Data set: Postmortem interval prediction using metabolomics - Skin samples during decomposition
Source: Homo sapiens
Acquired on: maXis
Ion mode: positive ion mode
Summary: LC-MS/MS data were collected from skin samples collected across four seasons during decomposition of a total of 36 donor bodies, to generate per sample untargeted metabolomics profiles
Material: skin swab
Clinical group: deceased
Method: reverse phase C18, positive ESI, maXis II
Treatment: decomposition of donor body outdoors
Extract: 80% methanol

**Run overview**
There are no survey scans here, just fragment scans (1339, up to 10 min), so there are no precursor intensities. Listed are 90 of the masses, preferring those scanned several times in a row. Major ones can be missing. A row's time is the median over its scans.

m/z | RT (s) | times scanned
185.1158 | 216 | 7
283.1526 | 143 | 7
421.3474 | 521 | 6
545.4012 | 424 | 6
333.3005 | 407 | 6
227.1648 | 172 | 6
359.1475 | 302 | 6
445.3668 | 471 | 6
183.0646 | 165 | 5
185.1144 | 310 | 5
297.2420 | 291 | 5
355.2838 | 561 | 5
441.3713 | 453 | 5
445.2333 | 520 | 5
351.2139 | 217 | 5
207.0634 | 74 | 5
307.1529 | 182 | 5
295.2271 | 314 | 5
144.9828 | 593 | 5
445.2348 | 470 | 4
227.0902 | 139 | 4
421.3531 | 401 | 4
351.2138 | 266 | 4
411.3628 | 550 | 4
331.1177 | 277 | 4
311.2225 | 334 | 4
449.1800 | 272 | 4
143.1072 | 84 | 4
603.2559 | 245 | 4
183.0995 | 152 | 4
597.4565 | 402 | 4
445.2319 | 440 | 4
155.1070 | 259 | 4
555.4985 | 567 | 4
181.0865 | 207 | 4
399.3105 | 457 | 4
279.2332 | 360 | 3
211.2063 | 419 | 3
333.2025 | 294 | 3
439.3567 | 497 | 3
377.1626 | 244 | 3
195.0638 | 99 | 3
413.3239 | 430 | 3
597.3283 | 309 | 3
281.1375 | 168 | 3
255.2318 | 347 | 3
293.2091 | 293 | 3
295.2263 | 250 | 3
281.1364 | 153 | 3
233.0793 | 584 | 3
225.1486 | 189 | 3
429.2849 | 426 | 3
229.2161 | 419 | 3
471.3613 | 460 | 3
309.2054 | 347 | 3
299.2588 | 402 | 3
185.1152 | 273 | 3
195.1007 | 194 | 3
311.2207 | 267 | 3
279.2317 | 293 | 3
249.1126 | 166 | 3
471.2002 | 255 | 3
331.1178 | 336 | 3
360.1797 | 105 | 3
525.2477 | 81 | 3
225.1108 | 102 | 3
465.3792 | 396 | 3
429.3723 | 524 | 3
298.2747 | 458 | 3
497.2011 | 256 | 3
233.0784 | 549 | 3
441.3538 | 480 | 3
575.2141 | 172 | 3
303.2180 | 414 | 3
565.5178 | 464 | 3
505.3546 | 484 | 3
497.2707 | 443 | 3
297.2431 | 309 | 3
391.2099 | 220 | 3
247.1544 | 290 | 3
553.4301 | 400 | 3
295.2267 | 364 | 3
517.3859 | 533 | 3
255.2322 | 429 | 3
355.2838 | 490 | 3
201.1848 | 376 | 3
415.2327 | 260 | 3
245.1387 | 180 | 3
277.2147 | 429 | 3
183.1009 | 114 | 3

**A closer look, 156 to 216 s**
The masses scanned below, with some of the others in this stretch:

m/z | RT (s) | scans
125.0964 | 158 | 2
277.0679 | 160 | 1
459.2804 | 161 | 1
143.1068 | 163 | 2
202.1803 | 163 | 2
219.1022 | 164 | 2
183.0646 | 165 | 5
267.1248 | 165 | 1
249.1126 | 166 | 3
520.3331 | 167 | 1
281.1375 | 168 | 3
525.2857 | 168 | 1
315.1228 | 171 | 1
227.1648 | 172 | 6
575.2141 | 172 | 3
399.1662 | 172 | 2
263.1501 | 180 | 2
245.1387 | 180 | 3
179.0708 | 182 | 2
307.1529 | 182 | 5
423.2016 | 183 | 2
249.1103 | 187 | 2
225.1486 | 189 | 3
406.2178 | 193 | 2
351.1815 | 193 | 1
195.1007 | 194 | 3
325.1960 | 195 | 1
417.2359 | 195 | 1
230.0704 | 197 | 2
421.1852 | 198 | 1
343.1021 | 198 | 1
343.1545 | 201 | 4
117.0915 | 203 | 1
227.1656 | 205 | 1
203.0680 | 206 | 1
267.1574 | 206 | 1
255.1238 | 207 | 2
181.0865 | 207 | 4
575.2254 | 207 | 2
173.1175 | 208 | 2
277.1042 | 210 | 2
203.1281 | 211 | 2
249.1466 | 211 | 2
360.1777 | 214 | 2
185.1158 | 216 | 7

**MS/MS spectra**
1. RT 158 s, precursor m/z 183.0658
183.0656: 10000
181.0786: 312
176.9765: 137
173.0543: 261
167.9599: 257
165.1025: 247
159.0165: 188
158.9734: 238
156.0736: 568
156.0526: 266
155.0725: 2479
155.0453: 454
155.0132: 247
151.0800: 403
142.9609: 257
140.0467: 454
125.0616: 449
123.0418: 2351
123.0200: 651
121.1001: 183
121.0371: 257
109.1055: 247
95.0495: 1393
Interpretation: Tentative composition C9H11O4+. A better scan would help confirm this.

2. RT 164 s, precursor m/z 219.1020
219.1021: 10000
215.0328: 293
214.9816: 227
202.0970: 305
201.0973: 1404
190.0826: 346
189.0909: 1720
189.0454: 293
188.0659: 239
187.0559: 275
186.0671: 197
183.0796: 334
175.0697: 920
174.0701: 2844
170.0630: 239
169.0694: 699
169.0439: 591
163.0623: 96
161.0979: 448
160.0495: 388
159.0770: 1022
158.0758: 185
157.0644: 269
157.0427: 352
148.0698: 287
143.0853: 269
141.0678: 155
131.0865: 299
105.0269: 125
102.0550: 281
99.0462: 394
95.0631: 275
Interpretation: Ion formula C13H15O3+; adduct and structure open. A better scan would help confirm this.

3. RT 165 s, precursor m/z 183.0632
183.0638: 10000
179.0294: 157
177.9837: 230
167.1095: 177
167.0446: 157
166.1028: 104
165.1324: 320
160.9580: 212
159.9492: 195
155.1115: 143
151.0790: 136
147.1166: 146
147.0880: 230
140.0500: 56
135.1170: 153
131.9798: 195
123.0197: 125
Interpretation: Tentative composition C9H11O4+. A better scan would help confirm this.

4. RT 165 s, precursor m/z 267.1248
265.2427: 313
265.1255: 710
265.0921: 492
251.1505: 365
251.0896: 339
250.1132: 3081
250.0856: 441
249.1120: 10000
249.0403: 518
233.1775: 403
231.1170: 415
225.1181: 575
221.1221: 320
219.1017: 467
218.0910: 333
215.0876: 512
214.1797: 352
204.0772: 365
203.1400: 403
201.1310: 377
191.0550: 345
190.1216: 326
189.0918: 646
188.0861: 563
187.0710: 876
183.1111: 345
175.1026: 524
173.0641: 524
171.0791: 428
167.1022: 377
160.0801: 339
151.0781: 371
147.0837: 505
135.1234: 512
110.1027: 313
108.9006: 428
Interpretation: [M+H]+ of C15H14N4O; best candidate, uncertain: fepitrizol, Cn1nc(-c2cccnc2)nc1-c1ccccc1CO. A better scan would help confirm this.
Peaks:
  m/z 249.1120 C15H13N4+ loss of H2O
Chance of each structure for C15H14N4O [M+H]+:
  0.63 fepitrizol, Cn1nc(-c2cccnc2)nc1-c1ccccc1CO
  0.37 not listed

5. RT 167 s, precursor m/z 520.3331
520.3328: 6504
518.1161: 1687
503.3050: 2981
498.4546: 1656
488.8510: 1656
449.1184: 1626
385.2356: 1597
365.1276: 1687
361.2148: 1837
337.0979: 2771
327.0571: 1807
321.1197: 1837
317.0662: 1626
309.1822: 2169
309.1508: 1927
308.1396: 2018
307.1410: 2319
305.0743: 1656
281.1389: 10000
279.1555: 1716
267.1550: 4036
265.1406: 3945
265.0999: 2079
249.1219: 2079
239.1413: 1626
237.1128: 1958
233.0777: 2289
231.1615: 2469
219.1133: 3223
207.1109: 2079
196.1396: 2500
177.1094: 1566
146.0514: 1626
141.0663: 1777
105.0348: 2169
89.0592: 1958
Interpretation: Tentative composition C22H50NO12+. A better scan would help confirm this. Much of the strong signal is not assigned to this ion.

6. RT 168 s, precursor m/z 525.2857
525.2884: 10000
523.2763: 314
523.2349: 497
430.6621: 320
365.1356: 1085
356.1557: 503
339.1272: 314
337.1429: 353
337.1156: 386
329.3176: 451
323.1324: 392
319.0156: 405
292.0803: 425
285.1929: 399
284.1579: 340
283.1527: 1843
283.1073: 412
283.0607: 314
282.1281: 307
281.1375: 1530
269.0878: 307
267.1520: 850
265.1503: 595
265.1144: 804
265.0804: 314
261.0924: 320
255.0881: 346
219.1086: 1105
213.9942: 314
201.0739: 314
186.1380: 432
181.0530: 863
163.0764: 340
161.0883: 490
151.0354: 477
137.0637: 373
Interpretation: Ion formula C22H46NaO12+; adduct and structure open. This ion alone may not settle the call.

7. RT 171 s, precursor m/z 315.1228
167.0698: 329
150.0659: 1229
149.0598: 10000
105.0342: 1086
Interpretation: [M+H]+ of C18H18O5, probably Diethylene glycol dibenzoate, O=C(OCCOCCOC(=O)c1ccccc1)c1ccccc1.
Peaks:
  m/z 105.0342 C7H5O+ benzoyl
  m/z 149.0598 C9H9O2+ loss of C9H10O3
Chance of each structure for C18H18O5 [M+H]+:
  0.83 Diethylene glycol dibenzoate, O=C(OCCOCCOC(=O)c1ccccc1)c1ccccc1
  0.17 not listed

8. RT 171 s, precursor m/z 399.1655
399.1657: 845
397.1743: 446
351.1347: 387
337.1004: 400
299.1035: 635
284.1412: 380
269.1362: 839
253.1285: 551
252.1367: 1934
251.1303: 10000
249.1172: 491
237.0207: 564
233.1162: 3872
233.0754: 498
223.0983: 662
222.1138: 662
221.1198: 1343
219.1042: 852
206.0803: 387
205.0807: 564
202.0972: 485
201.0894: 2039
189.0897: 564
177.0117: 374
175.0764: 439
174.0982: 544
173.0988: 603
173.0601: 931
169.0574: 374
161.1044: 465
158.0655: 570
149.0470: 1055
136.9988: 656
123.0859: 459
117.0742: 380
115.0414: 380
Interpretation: Candidate ion formulas, none certain: C20H23N4O5+, score 0.22. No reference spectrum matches.

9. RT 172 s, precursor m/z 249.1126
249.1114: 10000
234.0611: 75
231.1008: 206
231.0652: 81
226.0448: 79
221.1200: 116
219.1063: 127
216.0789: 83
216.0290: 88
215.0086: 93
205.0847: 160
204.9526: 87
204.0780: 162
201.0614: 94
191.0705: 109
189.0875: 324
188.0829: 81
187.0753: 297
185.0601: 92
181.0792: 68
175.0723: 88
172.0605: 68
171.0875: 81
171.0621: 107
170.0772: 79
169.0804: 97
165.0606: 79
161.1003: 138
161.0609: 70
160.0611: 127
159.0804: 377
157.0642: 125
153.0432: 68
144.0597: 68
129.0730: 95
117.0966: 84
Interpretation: Tentative composition C14H17O4+.

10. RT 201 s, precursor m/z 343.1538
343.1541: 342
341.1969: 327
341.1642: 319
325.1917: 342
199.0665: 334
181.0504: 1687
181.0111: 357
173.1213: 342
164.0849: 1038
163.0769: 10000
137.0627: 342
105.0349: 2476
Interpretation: [M+H]+ of C20H22O5; best candidate, uncertain: Di(propylene glycol) dibenzoate, CC(COCC(C)OC(=O)c1ccccc1)OC(=O)c1ccccc1. Class: Benzene and substituted derivatives.
Peaks:
  m/z 105.0349 C7H5O+
  m/z 163.0769 C10H11O2+ loss of C10H12O3
  m/z 181.0504 C9H9O4+ loss of C11H14O
  m/z 343.1541 precursor
Chance of each structure for C20H22O5 [M+H]+:
  0.54 Di(propylene glycol) dibenzoate, CC(COCC(C)OC(=O)c1ccccc1)OC(=O)c1ccccc1
  0.08 2-(2-benzoyloxypropoxy)propyl benzoate, CC(COC(=O)c1ccccc1)OCC(C)OC(=O)c1ccccc1
  0.07 3-(3-benzoyloxypropoxy)propyl benzoate, O=C(OCCCOCCCOC(=O)c1ccccc1)c1ccccc1
  0.31 not listed

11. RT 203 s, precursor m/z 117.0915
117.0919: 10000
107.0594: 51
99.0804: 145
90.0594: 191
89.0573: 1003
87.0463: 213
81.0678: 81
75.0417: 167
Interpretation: Ion formula C6H13O2+; adduct and structure open. A better scan would help confirm this.

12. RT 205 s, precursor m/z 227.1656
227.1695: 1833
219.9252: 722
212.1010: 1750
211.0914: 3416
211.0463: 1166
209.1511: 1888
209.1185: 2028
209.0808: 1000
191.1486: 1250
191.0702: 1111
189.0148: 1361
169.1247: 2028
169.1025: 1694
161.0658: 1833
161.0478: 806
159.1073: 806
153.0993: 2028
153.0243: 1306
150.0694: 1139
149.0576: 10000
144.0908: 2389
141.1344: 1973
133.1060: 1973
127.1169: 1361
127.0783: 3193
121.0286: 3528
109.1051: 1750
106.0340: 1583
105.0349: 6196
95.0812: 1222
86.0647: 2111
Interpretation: Tentative composition C13H23O3+. A better scan would help confirm this. Much of the strong signal is not assigned to this ion.

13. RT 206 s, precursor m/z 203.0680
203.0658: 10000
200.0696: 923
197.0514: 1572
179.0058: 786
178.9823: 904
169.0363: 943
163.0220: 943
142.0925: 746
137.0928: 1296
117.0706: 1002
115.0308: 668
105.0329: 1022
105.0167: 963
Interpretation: Ion formula C10H12NaO3+; adduct and structure open. This ion alone may not settle the call.

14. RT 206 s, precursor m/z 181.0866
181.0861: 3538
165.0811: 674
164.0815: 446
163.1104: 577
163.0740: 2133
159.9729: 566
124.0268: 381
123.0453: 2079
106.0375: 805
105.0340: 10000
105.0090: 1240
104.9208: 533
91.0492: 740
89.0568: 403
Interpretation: Ion C10H13O3+, likely [M+H]+ of C10H12O3; structure open. Class: Benzene and substituted derivatives. A better scan would help confirm this.
Peaks:
  m/z 105.0340 C7H5O+ loss of C3H8O2
  m/z 123.0453 C7H7O2+ loss of C3H6O
  m/z 163.0740 C10H11O2+ loss of H2O
  m/z 181.0861 precursor
Chance of each structure for C10H12O3 [M+H]+:
  0.38 3-hydroxypropyl benzoate, O=C(OCCCO)c1ccccc1
  0.11 2-hydroxypropyl benzoate, CC(O)COC(=O)c1ccccc1
  0.05 2-phenyl-1,3-dioxan-2-ol, OC1(c2ccccc2)OCCCO1
  0.46 not listed

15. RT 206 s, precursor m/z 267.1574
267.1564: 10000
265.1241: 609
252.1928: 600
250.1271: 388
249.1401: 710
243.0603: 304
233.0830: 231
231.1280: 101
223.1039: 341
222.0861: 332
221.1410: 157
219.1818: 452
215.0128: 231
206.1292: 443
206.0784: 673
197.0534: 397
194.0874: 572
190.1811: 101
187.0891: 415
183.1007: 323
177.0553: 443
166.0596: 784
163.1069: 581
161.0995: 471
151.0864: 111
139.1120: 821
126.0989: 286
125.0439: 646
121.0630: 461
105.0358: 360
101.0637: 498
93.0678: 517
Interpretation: Tentative composition C15H23O4+. A better scan would help confirm this.

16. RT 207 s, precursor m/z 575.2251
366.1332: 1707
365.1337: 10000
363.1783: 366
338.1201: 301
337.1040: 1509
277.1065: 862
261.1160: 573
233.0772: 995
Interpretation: Ion C31H36NaO9+, likely [M+Na]+ of C31H36O9; structure open. A better scan would help confirm this.
Peaks:
  m/z 233.0772 C11H14NaO4+
  m/z 365.1337 C20H22NaO5+

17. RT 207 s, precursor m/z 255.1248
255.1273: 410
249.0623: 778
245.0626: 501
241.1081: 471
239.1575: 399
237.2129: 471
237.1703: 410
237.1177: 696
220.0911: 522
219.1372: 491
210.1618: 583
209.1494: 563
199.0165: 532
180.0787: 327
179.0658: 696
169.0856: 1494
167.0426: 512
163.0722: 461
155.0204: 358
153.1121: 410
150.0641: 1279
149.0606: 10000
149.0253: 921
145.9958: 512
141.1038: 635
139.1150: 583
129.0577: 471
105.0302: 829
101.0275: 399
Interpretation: Tentative composition C13H19O5+. A better scan would help confirm this.
Peaks:
  m/z 149.0606 C9H9O2+ loss of C4H10O3
  m/z 169.0856 C9H13O3+ loss of C4H6O2
  m/z 241.1081 C12H17O5+ loss of CH2

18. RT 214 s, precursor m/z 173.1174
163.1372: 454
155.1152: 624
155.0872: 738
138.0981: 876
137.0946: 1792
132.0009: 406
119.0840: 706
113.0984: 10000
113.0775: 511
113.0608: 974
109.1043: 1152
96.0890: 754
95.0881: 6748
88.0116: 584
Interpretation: Ion formula C9H17O3+; adduct and structure open. A better scan would help confirm this. Much of the strong signal is not assigned to this ion.

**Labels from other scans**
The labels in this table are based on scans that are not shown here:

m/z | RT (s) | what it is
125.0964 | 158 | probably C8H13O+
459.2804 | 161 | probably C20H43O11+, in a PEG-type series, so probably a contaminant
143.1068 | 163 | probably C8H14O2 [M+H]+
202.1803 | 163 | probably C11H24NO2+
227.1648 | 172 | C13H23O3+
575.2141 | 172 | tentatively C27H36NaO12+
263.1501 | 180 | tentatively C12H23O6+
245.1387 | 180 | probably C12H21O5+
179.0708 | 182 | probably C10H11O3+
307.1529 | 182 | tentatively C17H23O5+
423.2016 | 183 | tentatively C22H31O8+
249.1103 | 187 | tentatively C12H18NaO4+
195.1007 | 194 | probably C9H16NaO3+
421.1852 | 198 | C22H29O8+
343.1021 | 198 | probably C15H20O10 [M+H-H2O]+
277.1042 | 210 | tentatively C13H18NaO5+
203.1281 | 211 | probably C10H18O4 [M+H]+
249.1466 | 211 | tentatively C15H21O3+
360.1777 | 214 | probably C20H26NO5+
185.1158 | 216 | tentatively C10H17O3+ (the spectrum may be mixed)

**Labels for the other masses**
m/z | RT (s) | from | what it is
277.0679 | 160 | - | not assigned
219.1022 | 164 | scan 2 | probably C13H15O3+
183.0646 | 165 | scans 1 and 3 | tentatively C9H11O4+
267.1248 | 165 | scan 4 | tentatively fepitrizol, C15H14N4O [M+H]+
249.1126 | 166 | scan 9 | tentatively C14H17O4+
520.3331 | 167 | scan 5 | tentatively C22H50NO12+ (the spectrum may be mixed)
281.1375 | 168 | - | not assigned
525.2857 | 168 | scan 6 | probably C22H46NaO12+
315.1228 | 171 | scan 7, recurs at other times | likely Diethylene glycol dibenzoate, C18H18O5 [M+H]+, usually a lab contaminant (perhaps background, or a peak's tail)
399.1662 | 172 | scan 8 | not assigned
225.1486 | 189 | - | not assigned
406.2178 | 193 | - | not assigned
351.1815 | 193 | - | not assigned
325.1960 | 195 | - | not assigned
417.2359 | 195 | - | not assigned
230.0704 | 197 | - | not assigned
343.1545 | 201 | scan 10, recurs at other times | tentatively Di(propylene glycol) dibenzoate, C20H22O5 [M+H]+, usually a lab contaminant (perhaps background, or a peak's tail)
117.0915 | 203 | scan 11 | probably C6H13O2+
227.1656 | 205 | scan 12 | tentatively C13H23O3+ (the spectrum may be mixed)
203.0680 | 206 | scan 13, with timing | probably [M+Na]+ of the molecule that gives 181.0865 (C10H12O3)
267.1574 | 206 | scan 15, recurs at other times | tentatively C15H23O4+ (perhaps background, or a peak's tail)
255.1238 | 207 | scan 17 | tentatively C13H19O5+
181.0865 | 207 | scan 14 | probably C10H12O3 [M+H]+
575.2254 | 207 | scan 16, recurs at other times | probably C31H36O9 [M+Na]+ (perhaps background, or a peak's tail)
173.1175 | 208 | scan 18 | probably C9H17O3+ (the spectrum may be mixed)

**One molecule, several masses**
- At 207 s, 2 masses probably come from one molecule, C10H12O3: 181.0865 [M+H]+ and 203.0680 [M+Na]+.